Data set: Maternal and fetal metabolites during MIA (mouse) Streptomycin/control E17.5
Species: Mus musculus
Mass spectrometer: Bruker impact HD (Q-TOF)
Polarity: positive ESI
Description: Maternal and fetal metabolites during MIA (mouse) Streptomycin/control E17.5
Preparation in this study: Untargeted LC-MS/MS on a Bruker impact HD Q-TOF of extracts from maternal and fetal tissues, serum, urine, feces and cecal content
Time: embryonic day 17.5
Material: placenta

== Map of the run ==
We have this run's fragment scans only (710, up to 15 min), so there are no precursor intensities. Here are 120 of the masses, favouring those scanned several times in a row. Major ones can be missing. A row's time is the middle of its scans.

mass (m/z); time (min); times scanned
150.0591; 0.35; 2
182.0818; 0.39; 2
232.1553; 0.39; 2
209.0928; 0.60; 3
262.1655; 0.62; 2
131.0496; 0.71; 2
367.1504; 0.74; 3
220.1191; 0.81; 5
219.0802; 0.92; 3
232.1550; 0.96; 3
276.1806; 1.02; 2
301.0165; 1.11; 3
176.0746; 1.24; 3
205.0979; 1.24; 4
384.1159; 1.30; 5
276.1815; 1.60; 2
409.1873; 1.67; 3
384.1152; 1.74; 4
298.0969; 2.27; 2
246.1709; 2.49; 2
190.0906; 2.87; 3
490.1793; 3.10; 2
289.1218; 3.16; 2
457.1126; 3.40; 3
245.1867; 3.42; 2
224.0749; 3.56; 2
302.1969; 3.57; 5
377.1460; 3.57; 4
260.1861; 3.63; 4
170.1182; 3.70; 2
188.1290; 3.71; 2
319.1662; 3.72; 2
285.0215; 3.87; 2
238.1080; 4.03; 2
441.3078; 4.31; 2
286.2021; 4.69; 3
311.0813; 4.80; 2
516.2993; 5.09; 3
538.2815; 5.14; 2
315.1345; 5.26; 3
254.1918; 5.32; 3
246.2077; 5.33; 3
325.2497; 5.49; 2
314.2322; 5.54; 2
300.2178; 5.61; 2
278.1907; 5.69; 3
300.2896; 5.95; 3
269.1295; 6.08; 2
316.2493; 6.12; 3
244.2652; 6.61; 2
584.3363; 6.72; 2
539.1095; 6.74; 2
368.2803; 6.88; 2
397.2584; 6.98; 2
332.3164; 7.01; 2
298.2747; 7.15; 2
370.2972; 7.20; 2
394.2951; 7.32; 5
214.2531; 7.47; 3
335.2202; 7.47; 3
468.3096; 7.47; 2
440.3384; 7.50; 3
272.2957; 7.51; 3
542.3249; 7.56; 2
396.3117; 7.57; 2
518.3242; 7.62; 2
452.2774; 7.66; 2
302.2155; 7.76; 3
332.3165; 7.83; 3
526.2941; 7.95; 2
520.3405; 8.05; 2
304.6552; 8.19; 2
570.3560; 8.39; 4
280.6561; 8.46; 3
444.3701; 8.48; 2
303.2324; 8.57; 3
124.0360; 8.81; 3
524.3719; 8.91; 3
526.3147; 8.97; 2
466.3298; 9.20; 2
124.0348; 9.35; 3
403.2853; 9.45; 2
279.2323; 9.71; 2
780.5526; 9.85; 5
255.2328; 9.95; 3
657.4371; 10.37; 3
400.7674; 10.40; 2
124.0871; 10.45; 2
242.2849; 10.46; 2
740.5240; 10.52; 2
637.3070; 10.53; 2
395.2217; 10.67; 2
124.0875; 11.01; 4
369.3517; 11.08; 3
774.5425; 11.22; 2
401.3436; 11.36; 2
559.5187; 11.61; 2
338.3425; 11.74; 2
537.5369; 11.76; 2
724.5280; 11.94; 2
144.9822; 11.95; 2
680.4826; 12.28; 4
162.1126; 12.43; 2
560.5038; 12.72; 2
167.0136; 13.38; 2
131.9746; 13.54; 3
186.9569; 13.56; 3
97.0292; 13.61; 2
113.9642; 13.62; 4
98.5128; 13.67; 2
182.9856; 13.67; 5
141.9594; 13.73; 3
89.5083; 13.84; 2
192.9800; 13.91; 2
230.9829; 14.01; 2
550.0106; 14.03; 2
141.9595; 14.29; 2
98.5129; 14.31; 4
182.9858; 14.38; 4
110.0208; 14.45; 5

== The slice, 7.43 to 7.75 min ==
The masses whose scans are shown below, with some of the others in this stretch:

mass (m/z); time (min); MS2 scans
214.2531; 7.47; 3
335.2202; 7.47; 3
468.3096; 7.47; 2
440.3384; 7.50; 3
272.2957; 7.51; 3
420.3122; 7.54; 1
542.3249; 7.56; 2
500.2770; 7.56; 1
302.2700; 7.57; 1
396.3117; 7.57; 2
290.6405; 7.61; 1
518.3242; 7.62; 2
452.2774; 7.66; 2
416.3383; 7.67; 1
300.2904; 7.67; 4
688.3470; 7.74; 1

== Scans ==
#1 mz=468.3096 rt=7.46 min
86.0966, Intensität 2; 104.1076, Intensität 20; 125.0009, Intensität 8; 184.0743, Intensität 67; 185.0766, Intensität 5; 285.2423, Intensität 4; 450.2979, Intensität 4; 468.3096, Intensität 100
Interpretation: lysophosphatidylcholine; LPC 14:0; C22H46NO7P; [M+H]+.
Peaks: 104.1076 C5H14NO+; 125.0009 C2H6O4P+; 184.0743 C5H15NO4P+; 468.3096 C22H47NO7P+ precursor

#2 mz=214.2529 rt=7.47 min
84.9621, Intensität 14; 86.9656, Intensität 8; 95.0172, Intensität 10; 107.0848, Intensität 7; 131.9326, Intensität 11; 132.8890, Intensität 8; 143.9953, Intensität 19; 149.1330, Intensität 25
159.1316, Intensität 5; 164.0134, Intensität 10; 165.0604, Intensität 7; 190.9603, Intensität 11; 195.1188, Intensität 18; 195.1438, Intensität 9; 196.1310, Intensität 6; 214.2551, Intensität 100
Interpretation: Best ion formula, uncertain: C14H32N+. A better scan would help confirm this.

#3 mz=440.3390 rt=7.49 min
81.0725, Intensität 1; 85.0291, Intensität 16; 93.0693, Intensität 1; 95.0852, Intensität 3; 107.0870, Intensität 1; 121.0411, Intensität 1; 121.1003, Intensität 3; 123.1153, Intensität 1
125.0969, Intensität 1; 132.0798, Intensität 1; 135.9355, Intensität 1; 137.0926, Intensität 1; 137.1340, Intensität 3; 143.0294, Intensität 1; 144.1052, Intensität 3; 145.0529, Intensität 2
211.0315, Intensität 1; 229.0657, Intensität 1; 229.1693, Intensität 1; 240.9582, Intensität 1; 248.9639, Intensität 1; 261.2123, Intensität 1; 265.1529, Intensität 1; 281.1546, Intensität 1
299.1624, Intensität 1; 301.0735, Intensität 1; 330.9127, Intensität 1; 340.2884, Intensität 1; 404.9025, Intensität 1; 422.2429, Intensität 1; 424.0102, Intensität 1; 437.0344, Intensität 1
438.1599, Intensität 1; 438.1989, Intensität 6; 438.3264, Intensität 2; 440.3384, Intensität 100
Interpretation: Best ion formula, uncertain: C25H46NO5+. A better scan would help confirm this.
Peaks: 85.0291 C4H5O2+; 93.0693 C7H9+; 95.0852 C7H11+; 107.0870 C8H11+; 125.0969 C8H13O+; 137.1340 C10H17+; 145.0529 C9H7NO+•; 440.3384 C25H46NO5+ precursor

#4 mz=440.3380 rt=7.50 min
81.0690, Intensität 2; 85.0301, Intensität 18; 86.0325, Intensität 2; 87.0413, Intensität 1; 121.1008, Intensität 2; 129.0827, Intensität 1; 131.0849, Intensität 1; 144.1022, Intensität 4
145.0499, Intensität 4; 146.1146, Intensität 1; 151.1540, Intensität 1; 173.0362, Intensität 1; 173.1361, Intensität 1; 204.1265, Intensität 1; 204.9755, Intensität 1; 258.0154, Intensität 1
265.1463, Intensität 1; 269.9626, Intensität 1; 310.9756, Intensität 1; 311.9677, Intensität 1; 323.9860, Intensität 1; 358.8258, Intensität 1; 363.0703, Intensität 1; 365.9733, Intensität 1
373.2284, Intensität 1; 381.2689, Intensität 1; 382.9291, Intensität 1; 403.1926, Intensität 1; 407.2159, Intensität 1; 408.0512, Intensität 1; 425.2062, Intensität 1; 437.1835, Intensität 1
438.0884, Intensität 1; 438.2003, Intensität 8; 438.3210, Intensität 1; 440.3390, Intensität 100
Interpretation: Level 3: CAR 18:2;O | C25H45NO5 | [M+H]+. The places of the oxygens and of any double bond are not determined.
Peaks: 121.1008 C9H13+; 144.1022 C7H14NO2+; 145.0499 C6H9O4+; 440.3390 C25H46NO5+ precursor

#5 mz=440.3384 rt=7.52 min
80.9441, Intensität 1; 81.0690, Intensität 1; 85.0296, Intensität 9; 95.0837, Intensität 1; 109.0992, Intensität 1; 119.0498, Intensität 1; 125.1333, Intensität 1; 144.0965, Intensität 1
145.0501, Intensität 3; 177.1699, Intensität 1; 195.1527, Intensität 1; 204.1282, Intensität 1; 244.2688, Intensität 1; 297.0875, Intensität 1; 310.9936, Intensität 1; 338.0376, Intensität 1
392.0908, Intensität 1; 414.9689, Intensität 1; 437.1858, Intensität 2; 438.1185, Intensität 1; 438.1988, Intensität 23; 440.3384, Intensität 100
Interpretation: Best ion formula, uncertain: C25H46NO5+. A better scan would help confirm this.

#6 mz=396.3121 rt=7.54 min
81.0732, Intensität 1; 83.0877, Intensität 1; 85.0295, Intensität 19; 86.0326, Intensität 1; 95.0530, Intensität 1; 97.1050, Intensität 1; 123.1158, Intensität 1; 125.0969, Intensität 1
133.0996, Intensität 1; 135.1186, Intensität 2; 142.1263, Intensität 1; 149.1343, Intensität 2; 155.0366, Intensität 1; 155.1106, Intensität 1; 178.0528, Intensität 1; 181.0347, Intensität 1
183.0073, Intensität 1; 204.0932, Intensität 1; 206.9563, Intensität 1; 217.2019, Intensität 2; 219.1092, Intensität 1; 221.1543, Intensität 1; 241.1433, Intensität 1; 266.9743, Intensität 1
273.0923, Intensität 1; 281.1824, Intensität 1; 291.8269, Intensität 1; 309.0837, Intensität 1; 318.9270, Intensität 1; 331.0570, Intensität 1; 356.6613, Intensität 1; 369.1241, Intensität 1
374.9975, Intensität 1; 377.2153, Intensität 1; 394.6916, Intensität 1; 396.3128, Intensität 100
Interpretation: Best ion formula, uncertain: C23H42NO4+. Class: Fatty Acyls.
Peaks: 85.0295 C4H5O2+; 125.0969 C8H13O+; 221.1543 C14H21O2+; 396.3128 C23H42NO4+ precursor

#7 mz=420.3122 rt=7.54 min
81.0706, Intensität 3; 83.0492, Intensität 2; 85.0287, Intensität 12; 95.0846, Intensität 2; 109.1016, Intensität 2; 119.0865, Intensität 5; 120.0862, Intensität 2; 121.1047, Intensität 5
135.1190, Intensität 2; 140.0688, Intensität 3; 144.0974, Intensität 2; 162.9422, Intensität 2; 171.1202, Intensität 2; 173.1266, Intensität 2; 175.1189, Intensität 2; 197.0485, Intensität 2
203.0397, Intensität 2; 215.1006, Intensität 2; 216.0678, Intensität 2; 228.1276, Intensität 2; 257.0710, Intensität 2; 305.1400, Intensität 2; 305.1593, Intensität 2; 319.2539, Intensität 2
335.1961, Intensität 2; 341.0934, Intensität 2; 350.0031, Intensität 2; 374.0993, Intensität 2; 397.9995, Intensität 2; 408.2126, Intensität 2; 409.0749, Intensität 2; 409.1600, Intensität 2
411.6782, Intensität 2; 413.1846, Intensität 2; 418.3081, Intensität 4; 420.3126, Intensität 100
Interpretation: Best ion formula, uncertain: C25H42NO4+.

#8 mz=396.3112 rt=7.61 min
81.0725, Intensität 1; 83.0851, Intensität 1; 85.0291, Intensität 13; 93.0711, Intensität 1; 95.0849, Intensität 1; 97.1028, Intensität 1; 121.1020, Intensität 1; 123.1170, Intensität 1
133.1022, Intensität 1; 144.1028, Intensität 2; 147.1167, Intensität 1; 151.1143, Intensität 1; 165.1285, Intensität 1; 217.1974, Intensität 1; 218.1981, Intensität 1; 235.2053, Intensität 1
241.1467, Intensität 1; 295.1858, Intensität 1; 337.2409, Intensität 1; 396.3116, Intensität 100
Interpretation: acylcarnitine; CAR 16:2; C23H41NO4; [M+H]+.
Peaks: 83.0851 C6H11+; 85.0291 C4H5O2+; 93.0711 C7H9+; 121.1020 C9H13+; 123.1170 C9H15+; 133.1022 C10H13+; 144.1028 C7H14NO2+; 147.1167 C11H15+; 165.1285 C11H17O+; 396.3116 C23H42NO4+ precursor

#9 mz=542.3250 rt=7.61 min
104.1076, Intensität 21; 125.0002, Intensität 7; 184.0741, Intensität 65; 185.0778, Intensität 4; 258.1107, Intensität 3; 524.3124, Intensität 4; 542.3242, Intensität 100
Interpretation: Lipid: LPC 20:5 (C28H48NO7P, [M+H]+). Double-bond position and branching are not determined.
Peaks: 104.1076 C5H14NO+; 125.0002 C2H6O4P+; 184.0741 C5H15NO4P+; 542.3242 C28H49NO7P+ precursor

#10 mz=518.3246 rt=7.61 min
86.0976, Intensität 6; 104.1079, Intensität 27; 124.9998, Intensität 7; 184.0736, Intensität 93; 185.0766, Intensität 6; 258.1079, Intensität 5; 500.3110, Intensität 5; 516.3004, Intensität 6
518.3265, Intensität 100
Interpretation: Level 3: LPC 18:3 | C26H48NO7P | [M+H]+.
Peaks: 86.0976 C5H12N+; 104.1079 C5H14NO+; 124.9998 C2H6O4P+; 184.0736 C5H15NO4P+; 518.3265 C26H49NO7P+ precursor

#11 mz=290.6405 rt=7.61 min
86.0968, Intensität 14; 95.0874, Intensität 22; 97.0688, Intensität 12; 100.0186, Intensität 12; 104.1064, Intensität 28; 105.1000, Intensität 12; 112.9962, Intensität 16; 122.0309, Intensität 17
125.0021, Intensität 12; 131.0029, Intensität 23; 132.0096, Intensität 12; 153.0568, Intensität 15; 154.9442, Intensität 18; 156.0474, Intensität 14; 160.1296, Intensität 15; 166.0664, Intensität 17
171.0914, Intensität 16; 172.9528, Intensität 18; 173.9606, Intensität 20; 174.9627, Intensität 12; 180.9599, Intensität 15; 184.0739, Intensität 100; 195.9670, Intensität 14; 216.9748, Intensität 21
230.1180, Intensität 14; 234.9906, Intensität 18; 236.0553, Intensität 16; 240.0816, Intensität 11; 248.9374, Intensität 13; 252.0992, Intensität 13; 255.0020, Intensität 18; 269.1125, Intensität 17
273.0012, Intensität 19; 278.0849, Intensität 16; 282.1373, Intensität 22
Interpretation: Fragments with one fitting formula: 86.0968 C5H12N+.

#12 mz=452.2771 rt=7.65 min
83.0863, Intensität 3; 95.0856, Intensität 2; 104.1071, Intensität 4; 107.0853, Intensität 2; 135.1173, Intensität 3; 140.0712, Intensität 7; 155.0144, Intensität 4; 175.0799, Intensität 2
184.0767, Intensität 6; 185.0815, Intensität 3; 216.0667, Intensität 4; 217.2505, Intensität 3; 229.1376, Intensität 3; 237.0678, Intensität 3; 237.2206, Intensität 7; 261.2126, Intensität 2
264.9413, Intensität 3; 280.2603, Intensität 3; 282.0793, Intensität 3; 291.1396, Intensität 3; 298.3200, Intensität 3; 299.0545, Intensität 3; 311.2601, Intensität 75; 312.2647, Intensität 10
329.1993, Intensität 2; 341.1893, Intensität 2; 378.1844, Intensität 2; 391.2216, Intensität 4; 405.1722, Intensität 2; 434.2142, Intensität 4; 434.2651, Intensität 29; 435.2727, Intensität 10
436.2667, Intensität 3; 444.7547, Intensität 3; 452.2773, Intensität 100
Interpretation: The ion is C21H43NO7P+.
Peaks: 83.0863 C6H11+; 104.1071 C5H14NO+; 135.1173 C10H15+; 140.0712 C7H10NO2+; 184.0767 C12H10NO+; 237.0678 C12H14O3P+; 311.2601 C19H35O3+; 452.2773 C21H43NO7P+ precursor

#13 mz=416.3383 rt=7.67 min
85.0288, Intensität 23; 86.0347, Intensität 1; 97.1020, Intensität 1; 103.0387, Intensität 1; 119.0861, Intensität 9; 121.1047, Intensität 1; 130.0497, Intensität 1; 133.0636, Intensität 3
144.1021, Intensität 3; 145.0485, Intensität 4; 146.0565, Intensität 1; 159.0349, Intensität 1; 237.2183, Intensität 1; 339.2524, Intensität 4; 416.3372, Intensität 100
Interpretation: CAR 16:0;O, C23H45NO5, [M+H]+; acylcarnitine by its class-specific fragments.
Peaks: 85.0288 C4H5O2+; 119.0861 C9H11+; 144.1021 C7H14NO2+; 416.3372 C23H46NO5+ precursor

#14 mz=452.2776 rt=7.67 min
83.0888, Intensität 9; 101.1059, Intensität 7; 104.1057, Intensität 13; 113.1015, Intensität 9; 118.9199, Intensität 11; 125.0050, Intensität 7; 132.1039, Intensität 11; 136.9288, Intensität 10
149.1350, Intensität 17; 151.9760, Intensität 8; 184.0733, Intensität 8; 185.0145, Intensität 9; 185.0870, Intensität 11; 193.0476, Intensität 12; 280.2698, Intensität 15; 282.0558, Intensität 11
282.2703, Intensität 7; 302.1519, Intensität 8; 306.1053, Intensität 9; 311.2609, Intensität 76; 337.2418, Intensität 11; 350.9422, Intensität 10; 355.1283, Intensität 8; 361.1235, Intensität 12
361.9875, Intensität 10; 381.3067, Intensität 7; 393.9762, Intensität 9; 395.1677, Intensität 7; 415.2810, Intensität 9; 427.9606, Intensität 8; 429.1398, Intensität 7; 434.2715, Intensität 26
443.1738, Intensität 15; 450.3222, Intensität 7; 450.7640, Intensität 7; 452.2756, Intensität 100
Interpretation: Precursor ion composition C21H43NO7P+; no structure assigned.
Peaks: 151.9760 C2H3NO5P+; 184.0733 C5H15NO4P+; 311.2609 C19H35O3+; 452.2756 C21H43NO7P+ precursor

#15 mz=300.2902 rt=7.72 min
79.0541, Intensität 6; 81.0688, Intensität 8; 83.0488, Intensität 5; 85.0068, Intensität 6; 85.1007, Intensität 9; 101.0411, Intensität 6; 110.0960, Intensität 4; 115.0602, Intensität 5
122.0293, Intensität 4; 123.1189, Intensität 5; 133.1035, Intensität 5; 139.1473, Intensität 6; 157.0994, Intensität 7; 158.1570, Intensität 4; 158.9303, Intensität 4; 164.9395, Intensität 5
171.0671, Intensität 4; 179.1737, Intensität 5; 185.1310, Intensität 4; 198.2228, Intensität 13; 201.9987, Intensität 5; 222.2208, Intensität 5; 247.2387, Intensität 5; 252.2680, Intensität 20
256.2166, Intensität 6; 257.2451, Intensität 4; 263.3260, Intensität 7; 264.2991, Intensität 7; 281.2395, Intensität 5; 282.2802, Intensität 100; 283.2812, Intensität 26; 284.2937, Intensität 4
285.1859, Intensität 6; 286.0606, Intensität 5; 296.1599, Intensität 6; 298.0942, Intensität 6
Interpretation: The ion is C18H38NO2+.
Peaks: 79.0541 C6H7+; 83.0488 C5H7O+; 85.1007 C6H13+; 110.0960 C7H12N+; 198.2228 C13H28N+; 282.2802 C18H36NO+ loss of H2O

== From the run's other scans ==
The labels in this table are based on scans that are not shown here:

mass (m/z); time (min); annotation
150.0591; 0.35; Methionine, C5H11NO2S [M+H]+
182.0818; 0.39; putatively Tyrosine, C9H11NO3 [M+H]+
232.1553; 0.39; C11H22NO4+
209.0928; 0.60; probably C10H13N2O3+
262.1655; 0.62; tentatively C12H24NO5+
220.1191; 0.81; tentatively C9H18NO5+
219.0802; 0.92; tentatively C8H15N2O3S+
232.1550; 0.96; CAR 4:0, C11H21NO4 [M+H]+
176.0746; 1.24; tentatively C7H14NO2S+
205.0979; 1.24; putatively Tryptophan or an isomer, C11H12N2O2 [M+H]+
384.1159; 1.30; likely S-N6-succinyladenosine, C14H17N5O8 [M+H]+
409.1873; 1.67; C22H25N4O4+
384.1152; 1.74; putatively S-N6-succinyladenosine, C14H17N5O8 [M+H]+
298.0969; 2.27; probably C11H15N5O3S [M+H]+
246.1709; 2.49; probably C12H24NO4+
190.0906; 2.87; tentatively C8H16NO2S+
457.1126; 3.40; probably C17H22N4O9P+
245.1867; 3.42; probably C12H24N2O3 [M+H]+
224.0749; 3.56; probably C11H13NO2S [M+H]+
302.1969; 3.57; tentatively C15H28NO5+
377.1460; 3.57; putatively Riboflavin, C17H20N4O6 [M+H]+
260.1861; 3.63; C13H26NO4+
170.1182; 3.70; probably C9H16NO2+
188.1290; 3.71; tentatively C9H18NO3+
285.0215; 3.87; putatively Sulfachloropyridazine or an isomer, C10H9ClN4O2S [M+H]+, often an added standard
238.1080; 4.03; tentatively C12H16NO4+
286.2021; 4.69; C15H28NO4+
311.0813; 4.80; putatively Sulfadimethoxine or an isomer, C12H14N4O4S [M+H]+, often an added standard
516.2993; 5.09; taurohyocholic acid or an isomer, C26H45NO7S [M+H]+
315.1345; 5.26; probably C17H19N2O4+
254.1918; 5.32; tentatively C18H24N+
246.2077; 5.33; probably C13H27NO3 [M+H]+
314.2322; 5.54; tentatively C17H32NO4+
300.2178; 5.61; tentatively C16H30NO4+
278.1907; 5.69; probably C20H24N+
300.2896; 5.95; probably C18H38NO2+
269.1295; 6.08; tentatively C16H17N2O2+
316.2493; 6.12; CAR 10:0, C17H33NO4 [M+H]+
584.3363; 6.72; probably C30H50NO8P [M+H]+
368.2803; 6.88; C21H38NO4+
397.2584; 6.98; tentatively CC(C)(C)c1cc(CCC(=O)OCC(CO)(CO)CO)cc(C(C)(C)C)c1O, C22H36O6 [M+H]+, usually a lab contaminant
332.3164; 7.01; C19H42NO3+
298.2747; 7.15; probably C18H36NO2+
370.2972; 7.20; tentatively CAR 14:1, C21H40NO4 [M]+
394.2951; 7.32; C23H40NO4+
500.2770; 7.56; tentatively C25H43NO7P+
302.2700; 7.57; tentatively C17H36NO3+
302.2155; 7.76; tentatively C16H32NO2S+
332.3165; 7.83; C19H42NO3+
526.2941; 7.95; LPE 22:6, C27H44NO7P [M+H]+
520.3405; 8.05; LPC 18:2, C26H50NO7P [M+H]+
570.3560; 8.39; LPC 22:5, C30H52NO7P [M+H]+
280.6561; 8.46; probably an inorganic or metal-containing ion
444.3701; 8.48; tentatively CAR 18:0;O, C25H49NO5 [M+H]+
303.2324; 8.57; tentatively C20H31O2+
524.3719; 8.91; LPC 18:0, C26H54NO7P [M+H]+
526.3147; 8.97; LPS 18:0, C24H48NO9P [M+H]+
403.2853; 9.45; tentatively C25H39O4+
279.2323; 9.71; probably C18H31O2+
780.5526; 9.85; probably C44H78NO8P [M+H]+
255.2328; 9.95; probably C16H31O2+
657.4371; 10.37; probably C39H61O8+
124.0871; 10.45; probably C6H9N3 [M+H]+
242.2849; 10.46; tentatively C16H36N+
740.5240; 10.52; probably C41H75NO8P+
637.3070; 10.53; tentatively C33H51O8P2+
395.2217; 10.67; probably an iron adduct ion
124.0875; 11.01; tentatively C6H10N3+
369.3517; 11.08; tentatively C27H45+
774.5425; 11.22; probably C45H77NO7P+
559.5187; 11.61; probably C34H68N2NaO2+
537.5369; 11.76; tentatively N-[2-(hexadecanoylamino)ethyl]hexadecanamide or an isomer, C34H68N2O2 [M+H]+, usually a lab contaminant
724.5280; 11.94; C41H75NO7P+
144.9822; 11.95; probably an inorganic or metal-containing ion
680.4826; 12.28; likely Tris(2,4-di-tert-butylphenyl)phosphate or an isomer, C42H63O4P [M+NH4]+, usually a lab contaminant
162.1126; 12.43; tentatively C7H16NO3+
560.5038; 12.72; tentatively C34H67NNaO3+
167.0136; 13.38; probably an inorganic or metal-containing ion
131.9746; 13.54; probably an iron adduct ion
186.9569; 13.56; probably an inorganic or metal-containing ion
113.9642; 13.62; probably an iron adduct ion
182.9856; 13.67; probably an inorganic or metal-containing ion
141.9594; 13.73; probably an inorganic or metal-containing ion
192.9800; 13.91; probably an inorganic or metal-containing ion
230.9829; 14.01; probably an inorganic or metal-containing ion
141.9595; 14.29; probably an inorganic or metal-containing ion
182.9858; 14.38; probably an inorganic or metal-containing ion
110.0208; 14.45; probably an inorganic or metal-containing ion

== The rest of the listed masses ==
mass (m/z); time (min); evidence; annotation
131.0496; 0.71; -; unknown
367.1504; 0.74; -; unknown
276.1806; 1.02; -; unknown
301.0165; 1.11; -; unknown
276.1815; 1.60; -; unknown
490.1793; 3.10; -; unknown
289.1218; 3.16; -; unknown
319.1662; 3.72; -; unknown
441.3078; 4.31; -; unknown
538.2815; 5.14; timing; probably [M+Na]+ of the molecule that gives 516.2993 (taurohyocholic acid or an isomer)
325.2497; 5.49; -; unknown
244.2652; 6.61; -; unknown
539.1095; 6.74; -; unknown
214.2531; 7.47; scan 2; tentatively C14H32N+
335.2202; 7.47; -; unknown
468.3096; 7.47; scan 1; LPC 14:0, C22H46NO7P [M+H]+
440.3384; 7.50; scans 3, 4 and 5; CAR 18:2;O, C25H45NO5 [M+H]+
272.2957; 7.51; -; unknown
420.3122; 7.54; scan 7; tentatively C25H42NO4+
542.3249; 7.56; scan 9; LPC 20:5, C28H48NO7P [M+H]+
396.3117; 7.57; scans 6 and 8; CAR 16:2, C23H41NO4 [M+H]+
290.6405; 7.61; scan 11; unknown
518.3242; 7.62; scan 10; LPC 18:3, C26H48NO7P [M+H]+
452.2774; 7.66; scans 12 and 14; C21H43NO7P+
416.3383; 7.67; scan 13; CAR 16:0;O, C23H45NO5 [M+H]+
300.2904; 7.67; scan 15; C18H38NO2+
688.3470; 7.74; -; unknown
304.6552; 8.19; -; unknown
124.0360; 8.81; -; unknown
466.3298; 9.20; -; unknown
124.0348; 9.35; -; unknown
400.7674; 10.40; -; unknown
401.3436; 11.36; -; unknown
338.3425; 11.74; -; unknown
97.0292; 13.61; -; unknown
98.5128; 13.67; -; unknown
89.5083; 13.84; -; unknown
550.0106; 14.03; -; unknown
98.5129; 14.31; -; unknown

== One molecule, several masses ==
- At 5.09 min, 2 masses probably come from one molecule, taurohyocholic acid or an isomer (C26H45NO7S): 516.2993 [M+H]+ and 538.2815 [M+Na]+.